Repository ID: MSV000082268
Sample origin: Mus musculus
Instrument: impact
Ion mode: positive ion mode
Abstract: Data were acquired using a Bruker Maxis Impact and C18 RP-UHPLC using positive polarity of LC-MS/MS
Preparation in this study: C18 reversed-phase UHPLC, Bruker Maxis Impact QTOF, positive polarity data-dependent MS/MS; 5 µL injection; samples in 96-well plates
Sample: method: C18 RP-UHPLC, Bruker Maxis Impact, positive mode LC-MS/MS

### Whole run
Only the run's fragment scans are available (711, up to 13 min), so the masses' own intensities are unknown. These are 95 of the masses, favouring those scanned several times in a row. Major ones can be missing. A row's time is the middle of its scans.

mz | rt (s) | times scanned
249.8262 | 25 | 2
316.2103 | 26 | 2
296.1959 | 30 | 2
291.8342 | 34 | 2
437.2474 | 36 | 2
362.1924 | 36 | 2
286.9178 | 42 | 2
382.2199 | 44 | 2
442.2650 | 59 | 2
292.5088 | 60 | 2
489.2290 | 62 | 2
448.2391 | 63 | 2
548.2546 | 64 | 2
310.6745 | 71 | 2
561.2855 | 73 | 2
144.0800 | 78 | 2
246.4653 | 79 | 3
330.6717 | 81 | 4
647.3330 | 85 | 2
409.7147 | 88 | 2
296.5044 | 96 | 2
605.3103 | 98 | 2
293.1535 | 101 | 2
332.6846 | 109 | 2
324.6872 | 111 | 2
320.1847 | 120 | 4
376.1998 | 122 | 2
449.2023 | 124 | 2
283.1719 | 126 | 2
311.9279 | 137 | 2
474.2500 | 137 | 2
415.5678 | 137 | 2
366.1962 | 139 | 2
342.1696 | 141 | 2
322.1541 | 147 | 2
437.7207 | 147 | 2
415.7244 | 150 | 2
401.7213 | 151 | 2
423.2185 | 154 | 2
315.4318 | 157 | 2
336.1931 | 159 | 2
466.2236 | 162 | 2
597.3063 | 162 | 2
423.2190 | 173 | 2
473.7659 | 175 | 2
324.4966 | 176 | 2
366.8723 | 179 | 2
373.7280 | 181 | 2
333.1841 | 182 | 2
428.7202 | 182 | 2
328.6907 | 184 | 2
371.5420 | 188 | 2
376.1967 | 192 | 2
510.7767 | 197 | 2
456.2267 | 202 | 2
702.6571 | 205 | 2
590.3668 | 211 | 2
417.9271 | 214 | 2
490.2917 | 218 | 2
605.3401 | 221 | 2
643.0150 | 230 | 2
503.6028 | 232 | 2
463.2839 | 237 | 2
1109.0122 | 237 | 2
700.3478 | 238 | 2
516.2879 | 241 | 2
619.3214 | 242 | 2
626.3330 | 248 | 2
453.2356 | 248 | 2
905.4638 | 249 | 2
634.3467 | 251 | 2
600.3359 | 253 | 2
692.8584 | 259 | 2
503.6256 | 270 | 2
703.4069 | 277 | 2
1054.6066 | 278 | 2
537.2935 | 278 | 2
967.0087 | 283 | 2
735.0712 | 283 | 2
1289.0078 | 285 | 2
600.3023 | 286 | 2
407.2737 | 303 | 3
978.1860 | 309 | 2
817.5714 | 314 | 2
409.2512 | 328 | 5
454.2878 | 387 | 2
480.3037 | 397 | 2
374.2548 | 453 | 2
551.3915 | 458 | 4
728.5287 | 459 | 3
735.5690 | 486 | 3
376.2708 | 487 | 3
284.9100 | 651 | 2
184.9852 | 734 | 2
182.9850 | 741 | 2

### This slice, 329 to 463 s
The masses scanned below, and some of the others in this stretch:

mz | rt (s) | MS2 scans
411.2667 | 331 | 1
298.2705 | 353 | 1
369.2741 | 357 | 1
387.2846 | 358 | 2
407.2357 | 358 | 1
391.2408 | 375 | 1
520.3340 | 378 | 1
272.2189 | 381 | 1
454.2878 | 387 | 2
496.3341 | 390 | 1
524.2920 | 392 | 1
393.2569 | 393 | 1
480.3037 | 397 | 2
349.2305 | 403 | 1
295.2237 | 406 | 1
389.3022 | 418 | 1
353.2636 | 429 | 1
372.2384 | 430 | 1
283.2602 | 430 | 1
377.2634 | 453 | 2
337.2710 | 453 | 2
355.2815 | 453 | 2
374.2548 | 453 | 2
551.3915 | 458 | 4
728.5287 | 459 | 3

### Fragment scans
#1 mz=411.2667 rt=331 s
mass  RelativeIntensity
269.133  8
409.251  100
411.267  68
Ranked ion formulas (unconfirmed): C30H35O+ 0.55.

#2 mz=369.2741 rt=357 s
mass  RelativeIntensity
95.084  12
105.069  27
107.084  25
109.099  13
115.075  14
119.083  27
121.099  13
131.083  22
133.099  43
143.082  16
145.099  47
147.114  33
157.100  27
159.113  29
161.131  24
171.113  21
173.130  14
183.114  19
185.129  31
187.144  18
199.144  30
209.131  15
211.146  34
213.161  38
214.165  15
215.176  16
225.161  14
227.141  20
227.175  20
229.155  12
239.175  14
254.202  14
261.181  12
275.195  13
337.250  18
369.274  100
C25H37O2+; most likely C25H40O4 as [M+H-2H2O]+. No structure assigned. Likely class: Steroids and steroid derivatives. A better scan would help confirm this.
Assigned peaks: m/z 369.274 C25H37O2+ precursor; m/z 337.250 C24H33O+ (loss of CH4O); m/z 229.155 C16H21O+ (loss of C9H16O); m/z 227.141 C16H19O+ (loss of C9H18O); m/z 225.161 C17H21+ (loss of C8H16O2); m/z 213.161 C16H21+ (loss of C9H16O2); m/z 211.146 C16H19+ (loss of C9H18O2); m/z 209.131 C16H17+ (loss of C9H20O2); m/z 161.131 C12H17+; m/z 157.100 C12H13+; m/z 145.099 C11H13+; m/z 131.083 C10H11+; m/z 121.099 C9H13+; m/z 119.083 C9H11+; m/z 115.075 C6H11O2+; m/z 107.084 C8H11+; m/z 105.069 C8H9+; m/z 95.084 C7H11+

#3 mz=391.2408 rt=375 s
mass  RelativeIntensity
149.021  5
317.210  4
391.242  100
Best ion formula, uncertain: C21H36NaO5+. A better scan would help confirm this.

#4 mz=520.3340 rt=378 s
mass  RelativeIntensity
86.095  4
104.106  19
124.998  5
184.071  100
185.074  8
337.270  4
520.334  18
Tentatively the lipid LPC 18:2 (C26H50NO7P, [M+H]+).
Assigned peaks: m/z 520.334 C26H51NO7P+ precursor; m/z 337.270 C21H37O3+ (loss of C5H14NO4P); m/z 184.071 C5H15NO4P+; m/z 124.998 C2H6O4P+; m/z 104.106 C5H14NO+; m/z 86.095 C5H12N+

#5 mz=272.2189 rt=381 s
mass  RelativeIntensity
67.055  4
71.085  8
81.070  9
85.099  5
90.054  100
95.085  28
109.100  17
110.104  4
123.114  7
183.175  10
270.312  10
[M+H]+ of C15H29NO3; probably 2-(dodecanoylamino)propanoic acid, CCCCCCCCCCCC(=O)NC(C)C(=O)O or a near isomer. Likely class: Carboxylic acids and derivatives. A better scan would help confirm this.
Assigned peaks: m/z 183.175 C12H23O+ (loss of C3H7NO2); m/z 109.100 C8H13+ (loss of C7H17NO3); m/z 95.085 C7H11+ (loss of C8H19NO3); m/z 90.054 C3H8NO2+ (loss of C12H22O); m/z 81.070 C6H9+ (loss of C9H21NO3); m/z 71.085 C5H11+; m/z 67.055 C5H7+
Possible structures for C15H29NO3 [M+H]+ (probability): 2-(dodecanoylamino)propanoic acid, CCCCCCCCCCCC(=O)NC(C)C(=O)O: 0.33; N-Dodecanoyl-N-methylglycine, CCCCCCCCCCCC(=O)N(C)CC(=O)O: 0.14; not listed: 0.53

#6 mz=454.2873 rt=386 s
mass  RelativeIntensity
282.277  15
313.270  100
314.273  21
C21H45NO7P+; most likely C21H44NO7P as [M+H]+. No structure assigned. Likely class: Glycerophospholipids. A better scan would help confirm this.
Assigned peaks: m/z 313.270 C19H37O3+ (loss of C2H8NO4P); m/z 282.277 C18H36NO+ (loss of C3H9O6P)

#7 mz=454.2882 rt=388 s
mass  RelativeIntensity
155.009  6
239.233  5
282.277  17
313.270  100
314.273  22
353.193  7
Tentatively the lipid LPE 16:0 (C21H44NO7P, [M+H]+).
Assigned peaks: m/z 313.270 C19H37O3+ (loss of C2H8NO4P); m/z 282.277 C18H36NO+ (loss of C3H9O6P); m/z 155.009 C3H8O5P+

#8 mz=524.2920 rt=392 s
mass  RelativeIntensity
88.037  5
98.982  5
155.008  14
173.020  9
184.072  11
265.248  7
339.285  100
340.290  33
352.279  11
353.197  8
C24H47NO9P+; most likely C24H46NO9P as [M+H]+. No structure assigned. A better scan would help confirm this.
Assigned peaks: m/z 339.285 C21H39O3+ (loss of C3H8NO6P); m/z 184.072 C5H15NO4P+; m/z 173.020 C3H10O6P+; m/z 155.008 C3H8O5P+; m/z 98.982 H4O4P+

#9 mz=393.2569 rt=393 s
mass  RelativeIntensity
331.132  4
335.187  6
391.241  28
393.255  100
Best ion formula, uncertain: C21H38NaO5+. A better scan would help confirm this.

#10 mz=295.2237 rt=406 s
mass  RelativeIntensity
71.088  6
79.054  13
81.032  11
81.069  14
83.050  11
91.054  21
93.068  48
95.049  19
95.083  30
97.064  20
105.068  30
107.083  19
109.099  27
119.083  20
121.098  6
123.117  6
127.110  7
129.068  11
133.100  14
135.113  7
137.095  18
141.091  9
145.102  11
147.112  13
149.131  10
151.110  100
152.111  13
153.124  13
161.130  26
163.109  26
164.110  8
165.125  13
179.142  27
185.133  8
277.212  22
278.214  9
Best ion formula, uncertain: C18H31O3+.
Assigned peaks: m/z 277.212 C18H29O2+ (loss of H2O); m/z 179.142 C12H19O+ (loss of C6H12O2); m/z 165.125 C11H17O+ (loss of C7H14O2); m/z 151.110 C10H15O+ (loss of C8H16O2); m/z 149.131 C11H17+ (loss of C7H14O3); m/z 145.102 C11H13+; m/z 141.091 C8H13O2+ (loss of C10H18O); m/z 137.095 C9H13O+ (loss of C9H18O2); m/z 133.100 C10H13+ (loss of C8H18O3); m/z 129.068 C10H9+; m/z 127.110 C8H15O+ (loss of C10H16O2); m/z 123.117 C9H15+ (loss of C9H16O3); m/z 105.068 C8H9+ (loss of C10H22O3); m/z 97.064 C6H9O+ (loss of C12H22O2); m/z 95.049 C6H7O+; m/z 93.068 C7H9+; m/z 91.054 C7H7+; m/z 83.050 C5H7O+; m/z 81.069 C6H9+; m/z 81.032 C5H5O+; m/z 79.054 C6H7+

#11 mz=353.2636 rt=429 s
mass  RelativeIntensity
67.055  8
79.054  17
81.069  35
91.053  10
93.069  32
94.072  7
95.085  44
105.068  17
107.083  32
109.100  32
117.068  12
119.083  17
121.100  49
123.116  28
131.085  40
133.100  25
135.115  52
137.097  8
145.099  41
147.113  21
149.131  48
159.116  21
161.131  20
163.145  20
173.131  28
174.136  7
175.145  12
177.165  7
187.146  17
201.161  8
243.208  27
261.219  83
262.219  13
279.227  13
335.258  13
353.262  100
By mass alone: 67.055 C5H7+. Ranked ion formulas (unconfirmed): C21H37O4+ 0.25.

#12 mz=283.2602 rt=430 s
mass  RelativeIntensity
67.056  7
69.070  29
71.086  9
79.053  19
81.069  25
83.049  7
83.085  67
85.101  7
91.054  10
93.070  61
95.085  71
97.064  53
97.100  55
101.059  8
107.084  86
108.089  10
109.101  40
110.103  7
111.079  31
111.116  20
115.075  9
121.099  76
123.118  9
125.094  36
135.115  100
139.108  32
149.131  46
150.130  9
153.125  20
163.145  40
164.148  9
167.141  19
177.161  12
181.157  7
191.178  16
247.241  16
C18H35O2+; most likely C18H34O2 as [M+H]+. No structure assigned. Likely class: Fatty Acyls.
Assigned peaks: m/z 247.241 C18H31+ (loss of 2 H2O); m/z 181.157 C12H21O+ (loss of C6H14O); m/z 167.141 C11H19O+ (loss of C7H16O); m/z 149.131 C11H17+; m/z 135.115 C10H15+; m/z 125.094 C8H13O+ (loss of C10H22O); m/z 121.099 C9H13+; m/z 115.075 C6H11O2+ (loss of C12H24); m/z 111.116 C8H15+ (loss of C10H20O2); m/z 111.079 C7H11O+ (loss of C11H24O); m/z 109.101 C8H13+ (loss of C10H22O2); m/z 107.084 C8H11+; m/z 101.059 C5H9O2+ (loss of C13H26); m/z 97.100 C7H13+ (loss of C11H22O2); m/z 97.064 C6H9O+ (loss of C12H26O); m/z 95.085 C7H11+ (loss of C11H24O2); m/z 93.070 C7H9+; m/z 91.054 C7H7+; m/z 85.101 C6H13+ (loss of C12H22O2); m/z 83.085 C6H11+; m/z 83.049 C5H7O+; m/z 81.069 C6H9+; m/z 79.053 C6H7+; m/z 71.086 C5H11+; m/z 69.070 C5H9+; m/z 67.056 C5H7+

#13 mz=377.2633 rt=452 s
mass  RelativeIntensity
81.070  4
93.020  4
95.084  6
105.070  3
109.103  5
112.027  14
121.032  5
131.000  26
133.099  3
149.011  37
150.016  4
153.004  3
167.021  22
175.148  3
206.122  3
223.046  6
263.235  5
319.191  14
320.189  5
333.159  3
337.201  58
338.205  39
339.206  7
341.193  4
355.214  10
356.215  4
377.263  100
Ion formula C21H38NaO4+; adduct and structure open. Another ion of the same compound would help confirm this. Some main peaks are unassigned, so the spectrum may be mixed.

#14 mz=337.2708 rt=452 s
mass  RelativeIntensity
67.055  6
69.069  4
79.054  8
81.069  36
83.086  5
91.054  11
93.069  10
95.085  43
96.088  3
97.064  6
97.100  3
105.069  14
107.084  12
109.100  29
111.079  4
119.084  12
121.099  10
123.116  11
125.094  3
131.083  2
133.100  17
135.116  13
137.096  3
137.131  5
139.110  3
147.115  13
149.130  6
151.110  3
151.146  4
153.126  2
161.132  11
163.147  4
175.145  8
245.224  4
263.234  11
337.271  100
Tentatively the lipid MG 18:2 (C21H38O4, [M+H-H2O]+).
Assigned peaks: m/z 337.271 C21H37O3+ precursor; m/z 263.234 C18H31O+ (loss of C3H6O2); m/z 245.224 C18H29+ (loss of C3H8O3); m/z 163.147 C12H19+ (loss of C9H18O3); m/z 161.132 C12H17+ (loss of C9H20O3); m/z 153.126 C10H17O+ (loss of C11H20O2); m/z 151.146 C11H19+ (loss of C10H18O3); m/z 151.110 C10H15O+ (loss of C11H22O2); m/z 147.115 C11H15+ (loss of C10H22O3); m/z 139.110 C9H15O+ (loss of C12H22O2); m/z 137.131 C10H17+; m/z 137.096 C9H13O+; m/z 135.116 C10H15+; m/z 133.100 C10H13+; m/z 131.083 C10H11+; m/z 125.094 C8H13O+; m/z 123.116 C9H15+; m/z 121.099 C9H13+; m/z 119.084 C9H11+; m/z 111.079 C7H11O+; m/z 109.100 C8H13+; m/z 107.084 C8H11+; m/z 105.069 C8H9+; m/z 97.100 C7H13+; m/z 97.064 C6H9O+; m/z 95.085 C7H11+; m/z 93.069 C7H9+; m/z 91.054 C7H7+; m/z 83.086 C6H11+; m/z 81.069 C6H9+; m/z 79.054 C6H7+; m/z 69.069 C5H9+; m/z 67.055 C5H7+

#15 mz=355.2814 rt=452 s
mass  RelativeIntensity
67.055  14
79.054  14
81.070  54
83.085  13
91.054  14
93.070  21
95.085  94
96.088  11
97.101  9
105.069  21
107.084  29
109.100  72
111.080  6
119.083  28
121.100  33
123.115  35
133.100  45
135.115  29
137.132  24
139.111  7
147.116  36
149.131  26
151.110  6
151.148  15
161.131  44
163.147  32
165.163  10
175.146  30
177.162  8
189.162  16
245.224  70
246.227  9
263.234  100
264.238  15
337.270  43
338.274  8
Elutes with scan 14, and the two masses fit one molecule, C21H38O4, as [M+H-H2O]+ there and [M+H]+ here. The ion is then C21H39O4+.
Assigned peaks: m/z 337.270 C21H37O3+ (loss of H2O); m/z 263.234 C18H31O+ (loss of C3H8O3); m/z 245.224 C18H29+; m/z 189.162 C14H21+; m/z 177.162 C13H21+ (loss of C8H18O4); m/z 175.146 C13H19+; m/z 165.163 C12H21+ (loss of C9H18O4); m/z 163.147 C12H19+ (loss of C9H20O4); m/z 161.131 C12H17+; m/z 151.148 C11H19+; m/z 151.110 C10H15O+; m/z 149.131 C11H17+; m/z 147.116 C11H15+; m/z 139.111 C9H15O+; m/z 137.132 C10H17+; m/z 135.115 C10H15+; m/z 133.100 C10H13+; m/z 123.115 C9H15+; m/z 121.100 C9H13+; m/z 111.080 C7H11O+; m/z 109.100 C8H13+; m/z 107.084 C8H11+; m/z 105.069 C8H9+; m/z 97.101 C7H13+; m/z 95.085 C7H11+; m/z 93.070 C7H9+; m/z 91.054 C7H7+; m/z 83.085 C6H11+; m/z 81.070 C6H9+; m/z 79.054 C6H7+; m/z 67.055 C5H7+

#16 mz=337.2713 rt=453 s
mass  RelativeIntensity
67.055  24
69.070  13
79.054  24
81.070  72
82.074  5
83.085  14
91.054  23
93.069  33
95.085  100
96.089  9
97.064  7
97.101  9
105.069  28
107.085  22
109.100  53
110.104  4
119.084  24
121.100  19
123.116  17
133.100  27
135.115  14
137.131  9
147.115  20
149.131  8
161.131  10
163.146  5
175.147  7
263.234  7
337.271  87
Tentatively the lipid MG 18:2 (C21H38O4, [M+H-H2O]+).
Assigned peaks: m/z 337.271 C21H37O3+ precursor; m/z 263.234 C18H31O+ (loss of C3H6O2); m/z 175.147 C13H19+ (loss of C8H18O3); m/z 163.146 C12H19+ (loss of C9H18O3); m/z 161.131 C12H17+ (loss of C9H20O3); m/z 149.131 C11H17+ (loss of C10H20O3); m/z 147.115 C11H15+ (loss of C10H22O3); m/z 137.131 C10H17+; m/z 135.115 C10H15+; m/z 133.100 C10H13+; m/z 123.116 C9H15+; m/z 121.100 C9H13+; m/z 119.084 C9H11+; m/z 109.100 C8H13+; m/z 107.085 C8H11+; m/z 105.069 C8H9+; m/z 97.101 C7H13+; m/z 97.064 C6H9O+; m/z 95.085 C7H11+; m/z 93.069 C7H9+; m/z 91.054 C7H7+; m/z 83.085 C6H11+; m/z 81.070 C6H9+; m/z 79.054 C6H7+; m/z 69.070 C5H9+; m/z 67.055 C5H7+

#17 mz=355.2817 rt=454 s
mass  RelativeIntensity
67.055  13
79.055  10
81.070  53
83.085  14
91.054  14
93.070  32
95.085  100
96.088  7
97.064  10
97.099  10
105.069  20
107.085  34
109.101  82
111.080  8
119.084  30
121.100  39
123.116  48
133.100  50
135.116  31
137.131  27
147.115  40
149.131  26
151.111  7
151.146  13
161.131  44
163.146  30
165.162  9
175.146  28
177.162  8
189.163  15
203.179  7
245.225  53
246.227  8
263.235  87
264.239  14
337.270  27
Elutes with scan 14, and together they fit one molecule, C21H38O4, as [M+H-H2O]+ there and [M+H]+ here. That would make the ion C21H39O4+.
Assigned peaks: m/z 337.270 C21H37O3+ (loss of H2O); m/z 263.235 C18H31O+ (loss of C3H8O3); m/z 245.225 C18H29+; m/z 189.163 C14H21+; m/z 177.162 C13H21+ (loss of C8H18O4); m/z 175.146 C13H19+; m/z 165.162 C12H21+ (loss of C9H18O4); m/z 163.146 C12H19+ (loss of C9H20O4); m/z 161.131 C12H17+; m/z 151.146 C11H19+; m/z 151.111 C10H15O+; m/z 149.131 C11H17+; m/z 147.115 C11H15+; m/z 137.131 C10H17+; m/z 135.116 C10H15+; m/z 133.100 C10H13+; m/z 123.116 C9H15+; m/z 121.100 C9H13+; m/z 119.084 C9H11+; m/z 111.080 C7H11O+; m/z 109.101 C8H13+; m/z 107.085 C8H11+; m/z 105.069 C8H9+; m/z 97.099 C7H13+; m/z 97.064 C6H9O+; m/z 95.085 C7H11+; m/z 93.070 C7H9+; m/z 91.054 C7H7+; m/z 83.085 C6H11+; m/z 81.070 C6H9+; m/z 79.055 C6H7+; m/z 67.055 C5H7+

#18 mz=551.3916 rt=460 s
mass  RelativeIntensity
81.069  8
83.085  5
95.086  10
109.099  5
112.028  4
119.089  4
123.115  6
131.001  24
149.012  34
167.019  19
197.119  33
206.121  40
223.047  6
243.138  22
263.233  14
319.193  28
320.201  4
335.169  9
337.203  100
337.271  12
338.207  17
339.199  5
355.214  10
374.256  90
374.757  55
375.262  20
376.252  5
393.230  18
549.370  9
By mass alone: 95.086 C7H11+, 83.085 C6H11+.

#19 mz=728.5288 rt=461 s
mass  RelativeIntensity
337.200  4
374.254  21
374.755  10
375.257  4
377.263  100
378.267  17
Ranked ion formulas (unconfirmed): C40H74NO10+ 0.14.

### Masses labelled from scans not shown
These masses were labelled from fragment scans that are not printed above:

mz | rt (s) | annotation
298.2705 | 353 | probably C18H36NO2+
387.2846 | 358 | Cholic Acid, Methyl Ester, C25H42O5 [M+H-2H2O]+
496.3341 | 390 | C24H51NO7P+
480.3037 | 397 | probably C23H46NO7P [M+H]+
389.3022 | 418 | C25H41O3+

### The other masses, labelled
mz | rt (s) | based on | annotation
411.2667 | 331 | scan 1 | unassigned
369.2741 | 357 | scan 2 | probably C25H40O4 [M+H-2H2O]+
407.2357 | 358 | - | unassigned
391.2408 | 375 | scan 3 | tentatively C21H36NaO5+
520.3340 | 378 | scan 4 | tentatively LPC 18:2, C26H50NO7P [M+H]+
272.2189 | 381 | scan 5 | likely 2-(dodecanoylamino)propanoic acid or an isomer, C15H29NO3 [M+H]+
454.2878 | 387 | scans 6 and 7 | tentatively LPE 16:0, C21H44NO7P [M+H]+
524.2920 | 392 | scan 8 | probably C24H46NO9P [M+H]+
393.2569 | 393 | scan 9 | tentatively C21H38NaO5+
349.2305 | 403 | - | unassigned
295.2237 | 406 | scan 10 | tentatively C18H31O3+
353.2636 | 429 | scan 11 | unassigned
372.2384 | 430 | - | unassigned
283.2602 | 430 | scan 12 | probably C18H34O2 [M+H]+
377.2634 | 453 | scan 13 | probably C21H38NaO4+ (the spectrum may be mixed)
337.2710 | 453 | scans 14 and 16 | tentatively MG 18:2, C21H38O4 [M+H-H2O]+
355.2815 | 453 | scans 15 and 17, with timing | probably [M+H]+ of the molecule that gives 337.2710 (tentatively MG 18:2)
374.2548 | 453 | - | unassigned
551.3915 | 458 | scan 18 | unassigned
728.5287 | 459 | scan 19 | unassigned

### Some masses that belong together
- At 453 s, 2 masses probably come from one molecule, tentatively MG 18:2 (C21H38O4): 337.2710 [M+H-H2O]+ and 355.2815 [M+H]+.